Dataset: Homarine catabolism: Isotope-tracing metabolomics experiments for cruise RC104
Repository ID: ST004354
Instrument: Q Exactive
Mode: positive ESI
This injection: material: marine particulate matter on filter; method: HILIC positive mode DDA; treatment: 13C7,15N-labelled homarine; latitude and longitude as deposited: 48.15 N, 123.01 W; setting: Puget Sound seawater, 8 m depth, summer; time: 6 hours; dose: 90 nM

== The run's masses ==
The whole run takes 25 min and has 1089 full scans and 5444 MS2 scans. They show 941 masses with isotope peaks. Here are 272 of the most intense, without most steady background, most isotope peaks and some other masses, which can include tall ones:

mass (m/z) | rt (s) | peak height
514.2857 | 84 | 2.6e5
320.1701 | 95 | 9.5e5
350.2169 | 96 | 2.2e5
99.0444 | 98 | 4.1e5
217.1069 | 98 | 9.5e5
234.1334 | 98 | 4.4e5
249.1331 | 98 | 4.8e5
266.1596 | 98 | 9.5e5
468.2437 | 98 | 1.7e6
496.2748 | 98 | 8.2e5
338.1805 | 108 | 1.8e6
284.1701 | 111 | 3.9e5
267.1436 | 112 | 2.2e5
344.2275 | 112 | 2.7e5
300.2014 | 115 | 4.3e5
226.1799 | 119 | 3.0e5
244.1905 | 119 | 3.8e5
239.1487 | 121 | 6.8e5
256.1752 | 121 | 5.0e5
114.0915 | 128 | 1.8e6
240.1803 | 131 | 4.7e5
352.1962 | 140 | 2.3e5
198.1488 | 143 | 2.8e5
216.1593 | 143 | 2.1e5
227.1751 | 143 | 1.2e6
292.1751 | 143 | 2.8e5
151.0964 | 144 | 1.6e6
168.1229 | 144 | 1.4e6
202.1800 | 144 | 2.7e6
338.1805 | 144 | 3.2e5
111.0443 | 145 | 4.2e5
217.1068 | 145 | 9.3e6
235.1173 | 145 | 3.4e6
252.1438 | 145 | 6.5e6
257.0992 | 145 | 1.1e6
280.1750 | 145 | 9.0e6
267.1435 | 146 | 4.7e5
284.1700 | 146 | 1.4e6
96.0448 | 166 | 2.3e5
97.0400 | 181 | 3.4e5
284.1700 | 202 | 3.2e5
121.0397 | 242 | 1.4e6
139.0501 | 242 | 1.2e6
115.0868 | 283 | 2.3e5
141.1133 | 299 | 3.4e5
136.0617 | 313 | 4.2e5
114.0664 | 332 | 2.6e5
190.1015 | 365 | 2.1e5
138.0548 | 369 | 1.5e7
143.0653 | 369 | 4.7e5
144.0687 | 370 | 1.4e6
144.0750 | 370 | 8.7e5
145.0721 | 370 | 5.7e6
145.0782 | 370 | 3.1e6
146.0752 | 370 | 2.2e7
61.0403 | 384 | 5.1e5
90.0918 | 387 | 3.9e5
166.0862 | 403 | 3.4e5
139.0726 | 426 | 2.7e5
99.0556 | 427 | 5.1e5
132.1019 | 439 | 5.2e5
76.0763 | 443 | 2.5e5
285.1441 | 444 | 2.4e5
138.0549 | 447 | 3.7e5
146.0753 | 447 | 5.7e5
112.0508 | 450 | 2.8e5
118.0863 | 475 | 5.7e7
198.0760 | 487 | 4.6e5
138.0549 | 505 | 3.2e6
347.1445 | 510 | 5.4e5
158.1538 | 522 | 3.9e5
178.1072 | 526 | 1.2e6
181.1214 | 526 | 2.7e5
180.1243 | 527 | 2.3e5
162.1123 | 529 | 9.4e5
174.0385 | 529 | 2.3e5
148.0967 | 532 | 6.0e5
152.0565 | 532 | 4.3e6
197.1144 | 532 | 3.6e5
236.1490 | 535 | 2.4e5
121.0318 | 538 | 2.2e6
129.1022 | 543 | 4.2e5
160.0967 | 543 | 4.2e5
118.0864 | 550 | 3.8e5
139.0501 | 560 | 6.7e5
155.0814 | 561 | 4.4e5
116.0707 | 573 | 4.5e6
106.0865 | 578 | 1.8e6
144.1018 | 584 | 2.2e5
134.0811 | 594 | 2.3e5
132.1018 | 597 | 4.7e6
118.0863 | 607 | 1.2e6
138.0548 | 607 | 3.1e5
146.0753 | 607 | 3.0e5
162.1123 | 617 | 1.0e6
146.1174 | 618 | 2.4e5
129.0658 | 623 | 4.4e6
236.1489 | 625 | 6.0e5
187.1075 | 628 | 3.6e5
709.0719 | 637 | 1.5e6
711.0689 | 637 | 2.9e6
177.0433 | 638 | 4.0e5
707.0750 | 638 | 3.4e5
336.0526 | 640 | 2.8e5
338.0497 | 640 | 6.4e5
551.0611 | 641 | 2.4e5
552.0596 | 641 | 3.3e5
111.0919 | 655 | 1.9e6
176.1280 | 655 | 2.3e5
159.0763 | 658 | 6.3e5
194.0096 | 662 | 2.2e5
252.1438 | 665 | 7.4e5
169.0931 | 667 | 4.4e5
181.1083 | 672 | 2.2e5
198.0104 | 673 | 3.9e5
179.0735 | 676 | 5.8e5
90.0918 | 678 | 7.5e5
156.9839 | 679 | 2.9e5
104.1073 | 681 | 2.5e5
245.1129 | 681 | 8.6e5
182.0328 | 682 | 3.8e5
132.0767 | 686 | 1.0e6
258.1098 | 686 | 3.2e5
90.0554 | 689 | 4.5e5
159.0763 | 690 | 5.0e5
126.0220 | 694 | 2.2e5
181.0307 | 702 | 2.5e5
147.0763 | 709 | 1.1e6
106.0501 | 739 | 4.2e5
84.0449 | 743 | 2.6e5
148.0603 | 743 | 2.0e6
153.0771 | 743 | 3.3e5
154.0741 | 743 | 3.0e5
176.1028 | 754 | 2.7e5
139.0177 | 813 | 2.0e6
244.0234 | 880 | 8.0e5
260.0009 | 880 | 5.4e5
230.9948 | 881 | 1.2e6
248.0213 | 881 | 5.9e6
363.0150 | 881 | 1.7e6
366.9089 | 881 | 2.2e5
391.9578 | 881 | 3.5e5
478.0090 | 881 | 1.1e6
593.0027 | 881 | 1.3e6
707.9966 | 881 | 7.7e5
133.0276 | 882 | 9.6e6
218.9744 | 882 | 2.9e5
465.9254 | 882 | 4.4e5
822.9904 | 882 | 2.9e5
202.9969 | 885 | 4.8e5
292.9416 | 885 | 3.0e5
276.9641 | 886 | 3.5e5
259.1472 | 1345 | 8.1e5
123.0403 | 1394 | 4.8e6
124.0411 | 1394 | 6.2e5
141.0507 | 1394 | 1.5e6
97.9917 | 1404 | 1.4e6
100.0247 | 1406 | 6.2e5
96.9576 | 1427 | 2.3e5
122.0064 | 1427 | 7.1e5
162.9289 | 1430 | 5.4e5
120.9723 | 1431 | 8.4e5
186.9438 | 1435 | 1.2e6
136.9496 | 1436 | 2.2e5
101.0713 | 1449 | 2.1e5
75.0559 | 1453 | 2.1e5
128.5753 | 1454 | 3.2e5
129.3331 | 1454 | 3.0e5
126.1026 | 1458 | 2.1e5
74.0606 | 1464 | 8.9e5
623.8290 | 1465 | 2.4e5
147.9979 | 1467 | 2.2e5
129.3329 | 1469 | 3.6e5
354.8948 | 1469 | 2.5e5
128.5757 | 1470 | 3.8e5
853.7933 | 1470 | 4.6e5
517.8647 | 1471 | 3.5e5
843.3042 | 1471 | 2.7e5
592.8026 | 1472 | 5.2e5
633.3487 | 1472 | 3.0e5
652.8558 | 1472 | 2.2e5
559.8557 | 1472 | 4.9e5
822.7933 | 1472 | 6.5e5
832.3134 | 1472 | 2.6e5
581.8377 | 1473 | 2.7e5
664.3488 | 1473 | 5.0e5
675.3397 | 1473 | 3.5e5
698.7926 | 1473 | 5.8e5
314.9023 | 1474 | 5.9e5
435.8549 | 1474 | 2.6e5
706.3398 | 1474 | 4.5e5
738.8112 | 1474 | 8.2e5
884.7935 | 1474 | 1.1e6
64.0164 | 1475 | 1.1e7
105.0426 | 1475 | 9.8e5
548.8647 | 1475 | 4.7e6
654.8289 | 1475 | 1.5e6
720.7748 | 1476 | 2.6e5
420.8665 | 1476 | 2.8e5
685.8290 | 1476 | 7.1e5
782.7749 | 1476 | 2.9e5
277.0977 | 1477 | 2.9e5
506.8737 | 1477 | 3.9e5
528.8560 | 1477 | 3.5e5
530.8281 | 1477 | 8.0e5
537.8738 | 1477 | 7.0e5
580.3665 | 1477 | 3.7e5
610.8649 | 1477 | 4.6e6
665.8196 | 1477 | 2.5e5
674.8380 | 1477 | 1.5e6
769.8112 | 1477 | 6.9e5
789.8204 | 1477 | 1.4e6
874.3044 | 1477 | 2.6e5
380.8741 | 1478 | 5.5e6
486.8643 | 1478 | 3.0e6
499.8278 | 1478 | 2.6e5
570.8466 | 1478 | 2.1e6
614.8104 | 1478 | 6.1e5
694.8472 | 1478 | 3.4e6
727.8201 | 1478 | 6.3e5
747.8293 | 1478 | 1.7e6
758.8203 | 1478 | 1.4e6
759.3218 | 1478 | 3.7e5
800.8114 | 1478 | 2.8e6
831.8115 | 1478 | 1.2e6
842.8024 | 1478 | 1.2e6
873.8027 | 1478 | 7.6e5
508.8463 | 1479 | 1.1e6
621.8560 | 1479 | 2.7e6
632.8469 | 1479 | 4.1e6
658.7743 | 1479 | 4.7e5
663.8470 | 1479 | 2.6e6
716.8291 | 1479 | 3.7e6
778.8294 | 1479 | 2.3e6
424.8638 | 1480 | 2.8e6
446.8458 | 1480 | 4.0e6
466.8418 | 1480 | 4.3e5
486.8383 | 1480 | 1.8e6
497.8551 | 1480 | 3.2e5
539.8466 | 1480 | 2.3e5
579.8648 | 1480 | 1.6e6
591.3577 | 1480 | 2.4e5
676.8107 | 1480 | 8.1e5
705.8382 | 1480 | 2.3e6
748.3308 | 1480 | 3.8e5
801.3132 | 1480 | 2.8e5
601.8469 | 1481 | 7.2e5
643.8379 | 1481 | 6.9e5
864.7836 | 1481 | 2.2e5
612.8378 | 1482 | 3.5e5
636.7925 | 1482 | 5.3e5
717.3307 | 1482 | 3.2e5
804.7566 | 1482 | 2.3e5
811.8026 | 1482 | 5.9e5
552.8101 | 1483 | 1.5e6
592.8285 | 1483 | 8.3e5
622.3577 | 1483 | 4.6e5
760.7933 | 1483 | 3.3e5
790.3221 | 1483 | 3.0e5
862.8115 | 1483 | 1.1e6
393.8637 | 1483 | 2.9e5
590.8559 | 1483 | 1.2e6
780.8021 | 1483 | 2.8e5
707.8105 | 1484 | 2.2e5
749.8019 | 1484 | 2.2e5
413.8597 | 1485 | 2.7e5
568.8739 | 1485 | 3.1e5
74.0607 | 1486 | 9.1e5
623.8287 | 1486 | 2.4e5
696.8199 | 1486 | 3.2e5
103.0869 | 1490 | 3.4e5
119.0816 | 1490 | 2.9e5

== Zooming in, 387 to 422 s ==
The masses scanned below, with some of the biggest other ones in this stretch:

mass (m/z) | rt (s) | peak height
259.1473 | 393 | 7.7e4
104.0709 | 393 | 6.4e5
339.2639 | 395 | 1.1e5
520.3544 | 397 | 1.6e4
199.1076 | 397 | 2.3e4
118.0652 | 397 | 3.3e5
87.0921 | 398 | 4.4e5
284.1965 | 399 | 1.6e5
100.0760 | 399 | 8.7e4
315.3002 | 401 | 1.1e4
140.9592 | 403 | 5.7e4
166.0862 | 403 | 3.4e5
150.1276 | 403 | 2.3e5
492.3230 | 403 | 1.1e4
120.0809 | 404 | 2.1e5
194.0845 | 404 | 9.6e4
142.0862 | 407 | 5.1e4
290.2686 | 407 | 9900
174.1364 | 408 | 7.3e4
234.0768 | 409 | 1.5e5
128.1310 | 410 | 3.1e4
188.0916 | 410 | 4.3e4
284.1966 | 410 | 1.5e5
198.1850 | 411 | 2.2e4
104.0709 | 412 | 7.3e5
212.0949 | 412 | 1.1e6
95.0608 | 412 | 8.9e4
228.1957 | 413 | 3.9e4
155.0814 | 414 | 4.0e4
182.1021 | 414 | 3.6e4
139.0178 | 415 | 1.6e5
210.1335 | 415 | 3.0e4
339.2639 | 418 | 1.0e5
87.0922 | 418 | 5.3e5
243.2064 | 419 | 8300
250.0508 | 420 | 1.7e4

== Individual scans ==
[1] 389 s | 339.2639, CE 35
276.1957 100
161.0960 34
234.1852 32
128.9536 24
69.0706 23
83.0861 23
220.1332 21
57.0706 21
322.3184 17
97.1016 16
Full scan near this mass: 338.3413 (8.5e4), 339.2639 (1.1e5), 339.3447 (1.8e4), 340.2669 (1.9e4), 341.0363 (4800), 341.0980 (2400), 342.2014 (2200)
Small ions: 97.1016 C7H13+, 83.0861 C6H11+. No formula scored well. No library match.

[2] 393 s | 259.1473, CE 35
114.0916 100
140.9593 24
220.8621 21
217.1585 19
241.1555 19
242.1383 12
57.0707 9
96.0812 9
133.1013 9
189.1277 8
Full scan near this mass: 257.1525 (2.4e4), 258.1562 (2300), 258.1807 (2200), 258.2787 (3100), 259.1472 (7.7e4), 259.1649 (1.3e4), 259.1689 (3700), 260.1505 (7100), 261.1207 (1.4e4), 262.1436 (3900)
Small ions: 133.1013 C10H13+, 114.0916 C6H12NO+, 96.0812 C6H10N+. Formula candidates: C12H23N2O2S+, score 0.45. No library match.

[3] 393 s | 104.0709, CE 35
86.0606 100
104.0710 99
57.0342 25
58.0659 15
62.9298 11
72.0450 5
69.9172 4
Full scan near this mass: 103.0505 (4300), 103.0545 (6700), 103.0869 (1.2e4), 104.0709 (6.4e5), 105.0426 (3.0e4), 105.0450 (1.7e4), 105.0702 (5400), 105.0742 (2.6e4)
Likely 3-aminoisobutanoic acid, CC(CN)C(=O)O (C4H9NO2, [M+H]+).
Assigned peaks:
- 104.0710 C4H10NO2+ (precursor)
- 86.0606 C4H8NO+ loss of H2O
- 72.0450 C3H6NO+ loss of CH4O
- 58.0659 C3H8N+ loss of CH2O2
- 57.0342 C3H5O+ loss of CH5NO
Structure candidates for C4H9NO2 [M+H]+, most likely first:
- 3-aminoisobutanoic acid, CC(CN)C(=O)O, p=80%
- something else, p=20%

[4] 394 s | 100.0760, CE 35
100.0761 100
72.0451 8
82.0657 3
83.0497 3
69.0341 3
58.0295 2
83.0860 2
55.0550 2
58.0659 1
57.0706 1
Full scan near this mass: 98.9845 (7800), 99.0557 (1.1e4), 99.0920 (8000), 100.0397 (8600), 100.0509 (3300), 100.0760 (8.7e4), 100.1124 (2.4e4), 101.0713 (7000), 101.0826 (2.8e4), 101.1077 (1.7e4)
Likely formula C5H9NO ([M+H]+, ion C5H10NO+).
Assigned peaks:
- 100.0761 C5H10NO+ (precursor)
- 83.0497 C5H7O+ loss of NH3
- 82.0657 C5H8N+ loss of H2O
- 72.0451 C3H6NO+ loss of C2H4
- 69.0341 C4H5O+ loss of CH5N
- 58.0659 C3H8N+ loss of C2H2O
- 58.0295 C2H4NO+ loss of C3H6
- 57.0706 C4H9+ loss of HNCO
- 55.0550 C4H7+ loss of CH3NO
Structure candidates for C5H9NO [M+H]+, most likely first:
- Butyl isocyanate, CCCCN=C=O, p=17%
- 4-ethylazetidin-2-one, CCC1CC(=O)N1, p=7%
- something else, p=76%

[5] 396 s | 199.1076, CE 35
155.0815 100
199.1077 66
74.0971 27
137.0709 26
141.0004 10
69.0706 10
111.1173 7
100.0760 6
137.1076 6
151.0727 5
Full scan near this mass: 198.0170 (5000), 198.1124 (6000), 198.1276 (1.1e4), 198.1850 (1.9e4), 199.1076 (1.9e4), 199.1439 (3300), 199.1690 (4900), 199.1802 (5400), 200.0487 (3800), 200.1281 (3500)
Ion formula C9H15N2O3+; adduct and structure open.
Assigned peaks:
- 199.1077 C9H15N2O3+ (precursor)
- 155.0815 C7H11N2O2+ loss of C2H4O
- 137.1076 C8H13N2+ loss of CH2O3
- 137.0709 C7H9N2O+ loss of C2H6O2
- 111.1173 C8H15+ loss of CN2O3
- 100.0760 C5H10NO+ loss of C4H5NO2
- 74.0971 C4H12N+
- 69.0706 C5H9+
Structure candidates for C9H14N2O3 [M+H]+, most likely first:
- CC(O)C(Cc1cncn1C)C(=O)O (in silico), p=13%
- something else, p=87%

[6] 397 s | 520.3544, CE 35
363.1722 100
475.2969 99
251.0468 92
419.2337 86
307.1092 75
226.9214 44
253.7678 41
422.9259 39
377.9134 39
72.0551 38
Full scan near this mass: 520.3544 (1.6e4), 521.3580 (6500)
Likely formula C30H47O4P ([M+NH4]+, ion C30H51NO4P+).
Assigned peaks:
- 475.2969 C28H44O4P+ loss of C2H7N
- 363.1722 C20H28O4P+
- 307.1092 C16H20O4P+
- 251.0468 C12H12O4P+
Structure candidates for C30H47O4P [M+NH4]+, most likely first:
- bis(2,4-ditert-butylphenyl) ethyl phosphate, CCOP(=O)(Oc1ccc(C(C)(C)C)cc1C(C)(C)C)Oc1ccc(C(C)(C)C)cc1C(C)(C)C, p=51%
- something else, p=49%

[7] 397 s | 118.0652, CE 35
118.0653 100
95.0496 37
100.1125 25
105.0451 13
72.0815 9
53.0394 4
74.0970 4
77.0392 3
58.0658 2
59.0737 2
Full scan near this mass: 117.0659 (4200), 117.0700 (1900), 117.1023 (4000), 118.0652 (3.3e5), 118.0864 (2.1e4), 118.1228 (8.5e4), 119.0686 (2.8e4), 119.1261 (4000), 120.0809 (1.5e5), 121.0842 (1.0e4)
Ion formula C8H8N+; adduct and structure open.

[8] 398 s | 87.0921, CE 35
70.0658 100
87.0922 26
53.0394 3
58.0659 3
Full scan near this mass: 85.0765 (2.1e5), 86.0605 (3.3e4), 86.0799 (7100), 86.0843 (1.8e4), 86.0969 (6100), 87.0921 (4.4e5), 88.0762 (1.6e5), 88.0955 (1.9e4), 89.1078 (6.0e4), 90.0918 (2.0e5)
Likely formula C4H10N2 ([M+H]+, ion C4H11N2+).
Assigned peaks:
- 87.0922 C4H11N2+ (precursor)
- 70.0658 C4H8N+ loss of NH3
Structure candidates for C4H10N2 [M+H]+, most likely first:
- 2-methylprop-1-ene-1,1-diamine, CC(C)=C(N)N, p=11%
- 1-imino-2-methylpropan-2-amine, CC(C)(N)C=N, p=4%
- but-3-ene-1,1-diamine, C=CCC(N)N, p=4%
- 2-(methylideneamino)propan-2-amine, C=NC(C)(C)N, p=4%
- pyrrolidin-3-amine, NC1CCNC1, p=3%
- something else, p=74%

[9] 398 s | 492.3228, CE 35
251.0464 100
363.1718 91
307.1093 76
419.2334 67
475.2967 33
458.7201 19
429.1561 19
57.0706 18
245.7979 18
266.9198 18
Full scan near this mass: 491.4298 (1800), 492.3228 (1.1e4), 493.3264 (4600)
Likely formula C28H43O4P ([M+NH4]+, ion C28H47NO4P+).
Assigned peaks:
- 363.1718 C20H28O4P+
- 307.1093 C16H20O4P+
- 251.0464 C12H12O4P+
- 57.0706 C4H9+
Structure candidates for C28H43O4P [M+NH4]+, most likely first:
- bis(2,4-ditert-butylphenyl) hydrogen phosphate, CC(C)(C)c1ccc(OP(=O)(O)Oc2ccc(C(C)(C)C)cc2C(C)(C)C)c(C(C)(C)C)c1, p=53%
- bis(2,6-ditert-butylphenyl) hydrogen phosphate, CC(C)(C)c1cccc(C(C)(C)C)c1OP(=O)(O)Oc1c(C(C)(C)C)cccc1C(C)(C)C, p=4%
- bis(3,5-ditert-butylphenyl) hydrogen phosphate, CC(C)(C)c1cc(OP(=O)(O)Oc2cc(C(C)(C)C)cc(C(C)(C)C)c2)cc(C(C)(C)C)c1, p=3%
- something else, p=40%

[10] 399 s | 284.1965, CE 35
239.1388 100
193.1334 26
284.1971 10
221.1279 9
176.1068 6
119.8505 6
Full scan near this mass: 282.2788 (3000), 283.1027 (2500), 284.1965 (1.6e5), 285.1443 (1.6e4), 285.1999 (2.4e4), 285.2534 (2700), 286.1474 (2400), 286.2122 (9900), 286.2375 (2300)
Best ion formula, uncertain: C14H26N3O3+.
Assigned peaks:
- 284.1971 C14H26N3O3+ (precursor)
- 239.1388 C12H19N2O3+ loss of C2H7N
- 193.1334 C11H17N2O+ loss of C3H9NO2
- 176.1068 C11H14NO+

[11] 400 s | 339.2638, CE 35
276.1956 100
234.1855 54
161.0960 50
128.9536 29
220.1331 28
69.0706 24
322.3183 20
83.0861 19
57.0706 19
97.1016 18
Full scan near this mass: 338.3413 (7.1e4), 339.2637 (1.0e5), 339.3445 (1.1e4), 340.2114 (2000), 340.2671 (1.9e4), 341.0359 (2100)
Small ions: 161.0960 C11H13O+, 97.1016 C7H13+, 83.0861 C6H11+. No formula scored well. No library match.

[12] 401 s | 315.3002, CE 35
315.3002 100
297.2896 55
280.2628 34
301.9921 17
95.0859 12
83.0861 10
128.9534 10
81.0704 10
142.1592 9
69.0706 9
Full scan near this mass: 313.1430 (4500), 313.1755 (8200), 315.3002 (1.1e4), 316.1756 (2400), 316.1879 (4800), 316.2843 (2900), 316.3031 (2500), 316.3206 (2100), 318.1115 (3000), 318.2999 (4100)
Ion formula C18H39N2O2+; adduct and structure open.

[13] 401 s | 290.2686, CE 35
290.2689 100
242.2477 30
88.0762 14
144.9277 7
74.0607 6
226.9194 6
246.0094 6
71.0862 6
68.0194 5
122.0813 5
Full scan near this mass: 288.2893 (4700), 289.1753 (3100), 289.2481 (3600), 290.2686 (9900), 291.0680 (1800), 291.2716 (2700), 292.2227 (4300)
Best ion formula, uncertain: C16H36NO3+.
Assigned peaks:
- 290.2689 C16H36NO3+ (precursor)
- 242.2477 C15H32NO+ loss of CH4O2
- 122.0813 C4H12NO3+
- 88.0762 C4H10NO+
- 74.0607 C3H8NO+
- 71.0862 C5H11+

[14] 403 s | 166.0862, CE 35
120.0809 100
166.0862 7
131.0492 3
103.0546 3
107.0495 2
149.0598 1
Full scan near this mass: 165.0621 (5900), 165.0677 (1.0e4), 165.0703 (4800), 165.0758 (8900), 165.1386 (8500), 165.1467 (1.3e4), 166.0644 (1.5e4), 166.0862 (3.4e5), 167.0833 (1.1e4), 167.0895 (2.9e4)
Putatively Phenylalanine (C9H11NO2, [M+H]+): c1ccccc1CC(N)C(=O)O.
Assigned peaks:
- 166.0862 C9H12NO2+ (precursor)
- 149.0598 C9H9O2+ loss of NH3
- 131.0492 C9H7O+ loss of H2O + NH3
- 120.0809 C8H10N+ loss of CH2O2
- 107.0495 C7H7O+ loss of C2H5NO
- 103.0546 C8H7+ loss of CH5NO2

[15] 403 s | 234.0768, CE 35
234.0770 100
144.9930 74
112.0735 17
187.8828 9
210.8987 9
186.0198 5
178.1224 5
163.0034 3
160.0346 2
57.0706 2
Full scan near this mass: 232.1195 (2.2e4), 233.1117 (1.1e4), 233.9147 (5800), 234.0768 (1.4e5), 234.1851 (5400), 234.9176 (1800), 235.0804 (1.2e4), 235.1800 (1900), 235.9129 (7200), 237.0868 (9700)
[M+Na]+ of C7H17NO4S; best candidate, uncertain: C[N+](C)(CCO)CCCS(=O)(=O)[O-].
Assigned peaks:
- 234.0770 C7H17NNaO4S+ (precursor)
- 144.9930 C3H6NaO3S+ loss of C4H11NO
- 112.0735 C4H11NNaO+
Structure candidates for C7H17NO4S [M+Na]+, most likely first:
- C[N+](C)(CCO)CCCS(=O)(=O)[O-], p=54%
- something else, p=46%

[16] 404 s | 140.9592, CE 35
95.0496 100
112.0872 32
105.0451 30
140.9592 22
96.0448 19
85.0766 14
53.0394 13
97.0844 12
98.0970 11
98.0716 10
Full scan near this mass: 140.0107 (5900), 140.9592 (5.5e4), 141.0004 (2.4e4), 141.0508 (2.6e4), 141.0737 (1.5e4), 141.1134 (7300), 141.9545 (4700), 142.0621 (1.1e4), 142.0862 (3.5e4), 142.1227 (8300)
No formula scored well. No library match. The spectrum may be mixed.

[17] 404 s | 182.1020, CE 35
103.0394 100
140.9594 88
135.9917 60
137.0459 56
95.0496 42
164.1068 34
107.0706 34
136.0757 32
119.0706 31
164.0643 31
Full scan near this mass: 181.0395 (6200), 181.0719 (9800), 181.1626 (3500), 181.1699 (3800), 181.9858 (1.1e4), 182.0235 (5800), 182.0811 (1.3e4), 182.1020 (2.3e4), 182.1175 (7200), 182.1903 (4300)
Best ion formula, uncertain: C6H16NO5+. The spectrum may be mixed.

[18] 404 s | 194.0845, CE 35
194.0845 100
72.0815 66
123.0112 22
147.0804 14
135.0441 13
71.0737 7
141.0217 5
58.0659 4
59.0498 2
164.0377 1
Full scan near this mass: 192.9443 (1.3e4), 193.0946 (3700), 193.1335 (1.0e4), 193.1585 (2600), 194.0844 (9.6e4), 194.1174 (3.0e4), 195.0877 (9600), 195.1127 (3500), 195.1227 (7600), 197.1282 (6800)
Best ion formula, uncertain: C7H16NO3S+.
Assigned peaks:
- 194.0845 C7H16NO3S+ (precursor)
- 123.0112 C3H7O3S+ loss of C4H9N
- 72.0815 C4H10N+
- 58.0659 C3H8N+

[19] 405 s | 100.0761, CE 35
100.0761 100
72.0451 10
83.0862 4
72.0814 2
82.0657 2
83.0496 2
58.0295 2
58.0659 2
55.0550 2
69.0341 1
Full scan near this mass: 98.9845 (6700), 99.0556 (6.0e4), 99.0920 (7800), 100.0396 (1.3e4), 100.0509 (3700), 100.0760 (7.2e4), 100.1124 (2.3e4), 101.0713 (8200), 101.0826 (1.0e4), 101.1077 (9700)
Likely formula C5H9NO ([M+H]+, ion C5H10NO+).
Assigned peaks:
- 100.0761 C5H10NO+ (precursor)
- 83.0496 C5H7O+ loss of NH3
- 82.0657 C5H8N+ loss of H2O
- 72.0814 C4H10N+ loss of CO
- 72.0451 C3H6NO+ loss of C2H4
- 69.0341 C4H5O+ loss of CH5N
- 58.0659 C3H8N+ loss of C2H2O
- 58.0295 C2H4NO+ loss of C3H6
- 55.0550 C4H7+ loss of CH3NO
Structure candidates for C5H9NO [M+H]+, most likely first:
- Butyl isocyanate, CCCCN=C=O, p=17%
- 4-ethylazetidin-2-one, CCC1CC(=O)N1, p=7%
- something else, p=76%

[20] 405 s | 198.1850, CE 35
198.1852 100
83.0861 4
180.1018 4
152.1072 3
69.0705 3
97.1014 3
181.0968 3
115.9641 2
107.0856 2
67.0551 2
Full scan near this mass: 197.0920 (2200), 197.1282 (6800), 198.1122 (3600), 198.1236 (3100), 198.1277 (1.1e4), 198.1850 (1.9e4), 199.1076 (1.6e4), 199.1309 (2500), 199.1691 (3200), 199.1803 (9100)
Best ion formula, uncertain: C12H24NO+. The spectrum may be mixed.

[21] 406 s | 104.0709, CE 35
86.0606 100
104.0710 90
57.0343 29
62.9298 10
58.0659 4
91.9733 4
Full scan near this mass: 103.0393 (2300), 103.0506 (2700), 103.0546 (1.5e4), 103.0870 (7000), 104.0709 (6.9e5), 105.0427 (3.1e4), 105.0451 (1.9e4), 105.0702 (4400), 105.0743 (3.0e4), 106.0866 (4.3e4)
Likely 3-aminoisobutanoic acid, CC(CN)C(=O)O (C4H9NO2, [M+H]+).
Assigned peaks:
- 104.0710 C4H10NO2+ (precursor)
- 86.0606 C4H8NO+ loss of H2O
- 58.0659 C3H8N+ loss of CH2O2
- 57.0343 C3H5O+ loss of CH5NO
Structure candidates for C4H9NO2 [M+H]+, most likely first:
- 3-aminoisobutanoic acid, CC(CN)C(=O)O, p=80%
- something else, p=20%

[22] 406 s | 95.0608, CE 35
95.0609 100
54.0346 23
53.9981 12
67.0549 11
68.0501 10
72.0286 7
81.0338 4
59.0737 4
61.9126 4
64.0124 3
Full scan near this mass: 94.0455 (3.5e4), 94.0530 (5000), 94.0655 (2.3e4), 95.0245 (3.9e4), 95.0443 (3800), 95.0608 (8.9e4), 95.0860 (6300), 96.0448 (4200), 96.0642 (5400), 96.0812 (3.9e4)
Losses from the precursor: HCN to 68.0501. Small ions: 68.0501 C4H6N+, 67.0549 C5H7+. No formula scored well. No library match.

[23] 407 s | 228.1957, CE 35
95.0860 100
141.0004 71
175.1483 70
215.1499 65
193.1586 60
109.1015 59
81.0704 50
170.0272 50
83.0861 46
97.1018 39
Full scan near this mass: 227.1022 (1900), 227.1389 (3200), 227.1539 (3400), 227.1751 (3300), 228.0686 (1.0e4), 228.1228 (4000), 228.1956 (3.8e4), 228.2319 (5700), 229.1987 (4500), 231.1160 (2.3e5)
Likely formula C13H25NO2 ([M+H]+, ion C13H26NO2+).
Assigned peaks:
- 193.1586 C13H21O+ loss of H2O + NH3
- 175.1483 C13H19+ loss of 2 H2O + NH3
- 109.1015 C8H13+
- 97.1018 C7H13+
- 95.0860 C7H11+
- 83.0861 C6H11+
- 81.0704 C6H9+
Structure candidates for C13H25NO2 [M+H]+, most likely first:
- 13-aminotridec-8-enoic acid, NCCCCC=CCCCCCCC(=O)O, p=33%
- something else, p=67%

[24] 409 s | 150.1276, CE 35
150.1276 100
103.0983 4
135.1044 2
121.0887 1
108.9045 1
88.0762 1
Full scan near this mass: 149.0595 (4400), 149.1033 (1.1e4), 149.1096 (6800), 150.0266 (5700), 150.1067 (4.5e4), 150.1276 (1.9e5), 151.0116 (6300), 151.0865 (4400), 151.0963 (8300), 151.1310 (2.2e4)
Ion formula C10H16N+; adduct and structure open.

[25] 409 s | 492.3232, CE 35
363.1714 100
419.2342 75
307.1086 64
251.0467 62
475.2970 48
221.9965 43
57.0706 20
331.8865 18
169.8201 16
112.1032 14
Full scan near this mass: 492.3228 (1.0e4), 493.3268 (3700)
Likely formula C28H43O4P ([M+NH4]+, ion C28H47NO4P+).

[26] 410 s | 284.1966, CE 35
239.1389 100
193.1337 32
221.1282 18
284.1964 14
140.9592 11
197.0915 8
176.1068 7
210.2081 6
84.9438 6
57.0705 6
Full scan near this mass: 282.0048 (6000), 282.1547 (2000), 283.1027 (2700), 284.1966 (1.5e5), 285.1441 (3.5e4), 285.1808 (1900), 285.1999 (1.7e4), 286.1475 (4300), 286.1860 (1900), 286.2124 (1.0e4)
Best ion formula, uncertain: C14H26N3O3+.
Assigned peaks:
- 284.1964 C14H26N3O3+ (precursor)
- 239.1389 C12H19N2O3+ loss of C2H7N
- 221.1282 C12H17N2O2+
- 193.1337 C11H17N2O+ loss of C3H9NO2
- 176.1068 C11H14NO+
- 57.0705 C4H9+

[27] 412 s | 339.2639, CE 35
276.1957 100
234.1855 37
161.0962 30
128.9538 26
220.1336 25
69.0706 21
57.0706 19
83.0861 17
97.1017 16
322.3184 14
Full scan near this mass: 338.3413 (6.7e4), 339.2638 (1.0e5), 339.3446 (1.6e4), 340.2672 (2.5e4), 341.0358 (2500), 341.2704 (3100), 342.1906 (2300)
Formula candidates: C19H35N2O3+, score 0.55. Top candidate: [M+H]+ of C19H34N2O3. If C19H35N2O3+: assigned product ions: 276.1957 C17H26NO2+, 234.1855 C15H24NO+, 161.0962 C11H13O+, 97.1017 C7H13+, 83.0861 C6H11+, 69.0706 C5H9+, 57.0706 C4H9+. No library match.

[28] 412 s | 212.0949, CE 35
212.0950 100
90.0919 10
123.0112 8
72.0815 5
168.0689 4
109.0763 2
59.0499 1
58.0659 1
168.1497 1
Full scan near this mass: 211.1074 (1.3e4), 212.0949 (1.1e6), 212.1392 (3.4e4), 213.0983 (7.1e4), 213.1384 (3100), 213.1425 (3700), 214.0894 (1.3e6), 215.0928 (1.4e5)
Ion formula C7H18NO4S+; adduct and structure open.
Assigned peaks:
- 212.0950 C7H18NO4S+ (precursor)
- 168.0689 C5H14NO3S+ loss of C2H4O
- 123.0112 C3H7O3S+ loss of C4H11NO
- 90.0919 C4H12NO+
- 72.0815 C4H10N+
- 59.0499 C3H7O+
- 58.0659 C3H8N+

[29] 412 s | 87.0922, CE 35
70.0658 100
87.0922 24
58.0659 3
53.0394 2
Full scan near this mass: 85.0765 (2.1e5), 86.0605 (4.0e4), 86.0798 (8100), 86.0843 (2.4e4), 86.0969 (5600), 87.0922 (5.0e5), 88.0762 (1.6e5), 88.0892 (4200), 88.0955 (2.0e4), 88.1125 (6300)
Likely formula C4H10N2 ([M+H]+, ion C4H11N2+).
Assigned peaks:
- 87.0922 C4H11N2+ (precursor)
- 70.0658 C4H8N+ loss of NH3
Structure candidates for C4H10N2 [M+H]+, most likely first:
- 2-methylprop-1-ene-1,1-diamine, CC(C)=C(N)N, p=11%
- 1-imino-2-methylpropan-2-amine, CC(C)(N)C=N, p=4%
- but-3-ene-1,1-diamine, C=CCC(N)N, p=4%
- 2-(methylideneamino)propan-2-amine, C=NC(C)(C)N, p=4%
- pyrrolidin-3-amine, NC1CCNC1, p=3%
- something else, p=74%

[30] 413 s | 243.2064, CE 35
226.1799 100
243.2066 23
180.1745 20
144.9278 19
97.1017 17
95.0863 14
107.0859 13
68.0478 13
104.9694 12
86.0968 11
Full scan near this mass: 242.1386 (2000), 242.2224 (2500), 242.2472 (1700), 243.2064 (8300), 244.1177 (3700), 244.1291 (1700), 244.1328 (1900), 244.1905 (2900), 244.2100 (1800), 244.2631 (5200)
Ion formula C13H27N2O2+; adduct and structure open.
Assigned peaks:
- 243.2066 C13H27N2O2+ (precursor)
- 226.1799 C13H24NO2+ loss of NH3
- 180.1745 C12H22N+ loss of CH5NO2
- 107.0859 C8H11+
- 97.1017 C7H13+
- 95.0863 C7H11+
- 86.0968 C5H12N+

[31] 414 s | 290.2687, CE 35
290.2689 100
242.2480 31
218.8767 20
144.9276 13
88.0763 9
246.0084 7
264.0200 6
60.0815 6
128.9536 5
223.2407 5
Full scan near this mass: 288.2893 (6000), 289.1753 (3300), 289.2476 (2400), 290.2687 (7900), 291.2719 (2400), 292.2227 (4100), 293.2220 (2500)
Best ion formula, uncertain: C16H36NO3+.

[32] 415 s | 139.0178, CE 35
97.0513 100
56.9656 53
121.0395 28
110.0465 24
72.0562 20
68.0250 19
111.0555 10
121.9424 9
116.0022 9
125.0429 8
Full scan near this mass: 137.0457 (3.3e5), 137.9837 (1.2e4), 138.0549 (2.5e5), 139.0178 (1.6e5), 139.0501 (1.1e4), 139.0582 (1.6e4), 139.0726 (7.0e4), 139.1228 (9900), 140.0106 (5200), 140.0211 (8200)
No formula scored well. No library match.

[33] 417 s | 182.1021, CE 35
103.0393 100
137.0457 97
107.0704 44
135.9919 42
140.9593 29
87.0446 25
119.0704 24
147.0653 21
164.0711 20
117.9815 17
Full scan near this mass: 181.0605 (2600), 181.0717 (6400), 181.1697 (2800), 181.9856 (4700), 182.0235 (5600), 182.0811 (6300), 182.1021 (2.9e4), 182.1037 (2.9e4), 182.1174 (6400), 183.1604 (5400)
Best ion formula, uncertain: C6H16NO5+. This scan alone may not settle the call. The spectrum may be mixed.
Assigned peaks:
- 147.0653 C6H11O4+ loss of H2O + NH3
- 137.0457 C4H9O5+ loss of C2H7N
- 119.0704 C5H11O3+ loss of CH5NO2
- 107.0704 C4H11O3+ loss of C2H5NO2
- 103.0393 C4H7O3+
- 87.0446 C4H7O2+

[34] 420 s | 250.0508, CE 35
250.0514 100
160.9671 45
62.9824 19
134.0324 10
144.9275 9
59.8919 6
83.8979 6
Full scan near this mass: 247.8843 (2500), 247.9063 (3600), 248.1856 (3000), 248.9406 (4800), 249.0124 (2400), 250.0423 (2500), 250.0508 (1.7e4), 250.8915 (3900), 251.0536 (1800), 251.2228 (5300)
Likely inorganic or metal-containing ion.

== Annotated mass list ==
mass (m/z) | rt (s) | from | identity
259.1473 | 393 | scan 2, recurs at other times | unknown (perhaps background, or a peak's tail)
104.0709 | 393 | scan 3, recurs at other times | likely 3-aminoisobutanoic acid, C4H9NO2 [M+H]+ (perhaps background, or a peak's tail)
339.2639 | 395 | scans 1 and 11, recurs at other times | unknown (perhaps background, or a peak's tail)
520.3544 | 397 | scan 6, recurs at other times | probably C30H47O4P [M+NH4]+ (perhaps background, or a peak's tail)
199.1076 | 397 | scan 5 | C9H15N2O3+
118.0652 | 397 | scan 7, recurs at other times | probably C8H8N+ (perhaps background, or a peak's tail)
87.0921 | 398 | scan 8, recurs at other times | probably C4H10N2 [M+H]+ (perhaps background, or a peak's tail)
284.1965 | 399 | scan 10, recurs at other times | tentatively C14H26N3O3+ (perhaps background, or a peak's tail)
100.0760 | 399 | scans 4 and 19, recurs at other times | probably C5H9NO [M+H]+ (perhaps background, or a peak's tail)
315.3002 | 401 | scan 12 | probably C18H39N2O2+
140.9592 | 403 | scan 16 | unknown
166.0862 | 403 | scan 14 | putatively Phenylalanine, C9H11NO2 [M+H]+
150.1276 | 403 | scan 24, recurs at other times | probably C10H16N+ (perhaps background, or a peak's tail)
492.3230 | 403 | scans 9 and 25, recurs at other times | probably C28H43O4P [M+NH4]+ (perhaps background, or a peak's tail)
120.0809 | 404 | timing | probably an in-source fragment of the molecule that gives 166.0862 (putatively Phenylalanine)
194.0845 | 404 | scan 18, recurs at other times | tentatively C7H16NO3S+ (perhaps background, or a peak's tail)
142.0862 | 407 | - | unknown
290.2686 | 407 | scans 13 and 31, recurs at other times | tentatively C16H36NO3+ (perhaps background, or a peak's tail)
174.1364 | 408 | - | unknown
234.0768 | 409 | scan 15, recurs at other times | tentatively C[N+](C)(CCO)CCCS(=O)(=O)[O-], C7H17NO4S [M+Na]+, usually a lab contaminant (perhaps background, or a peak's tail)
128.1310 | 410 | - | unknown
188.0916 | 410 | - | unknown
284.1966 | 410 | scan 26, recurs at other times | tentatively C14H26N3O3+ (perhaps background, or a peak's tail)
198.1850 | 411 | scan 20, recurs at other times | tentatively C12H24NO+ (the spectrum may be mixed) (perhaps background, or a peak's tail)
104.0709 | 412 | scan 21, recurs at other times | likely 3-aminoisobutanoic acid, C4H9NO2 [M+H]+ (perhaps background, or a peak's tail)
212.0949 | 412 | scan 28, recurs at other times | C7H18NO4S+ (perhaps background, or a peak's tail)
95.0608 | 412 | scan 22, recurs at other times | unknown (perhaps background, or a peak's tail)
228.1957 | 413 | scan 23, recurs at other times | probably C13H25NO2 [M+H]+ (perhaps background, or a peak's tail)
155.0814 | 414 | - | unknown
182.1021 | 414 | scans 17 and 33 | tentatively C6H16NO5+ (the spectrum may be mixed)
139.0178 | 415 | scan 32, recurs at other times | unknown (perhaps background, or a peak's tail)
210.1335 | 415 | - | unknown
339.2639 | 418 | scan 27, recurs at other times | unknown (perhaps background, or a peak's tail)
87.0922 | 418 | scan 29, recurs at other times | probably C4H10N2 [M+H]+ (perhaps background, or a peak's tail)
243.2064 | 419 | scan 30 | C13H27N2O2+
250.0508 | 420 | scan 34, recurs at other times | probably an inorganic or metal-containing ion (perhaps background, or a peak's tail)

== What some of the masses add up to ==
- At 403 s, 2 masses probably come from one molecule, putatively Phenylalanine (C9H11NO2): 166.0862 [M+H]+ and 120.0809 fragment.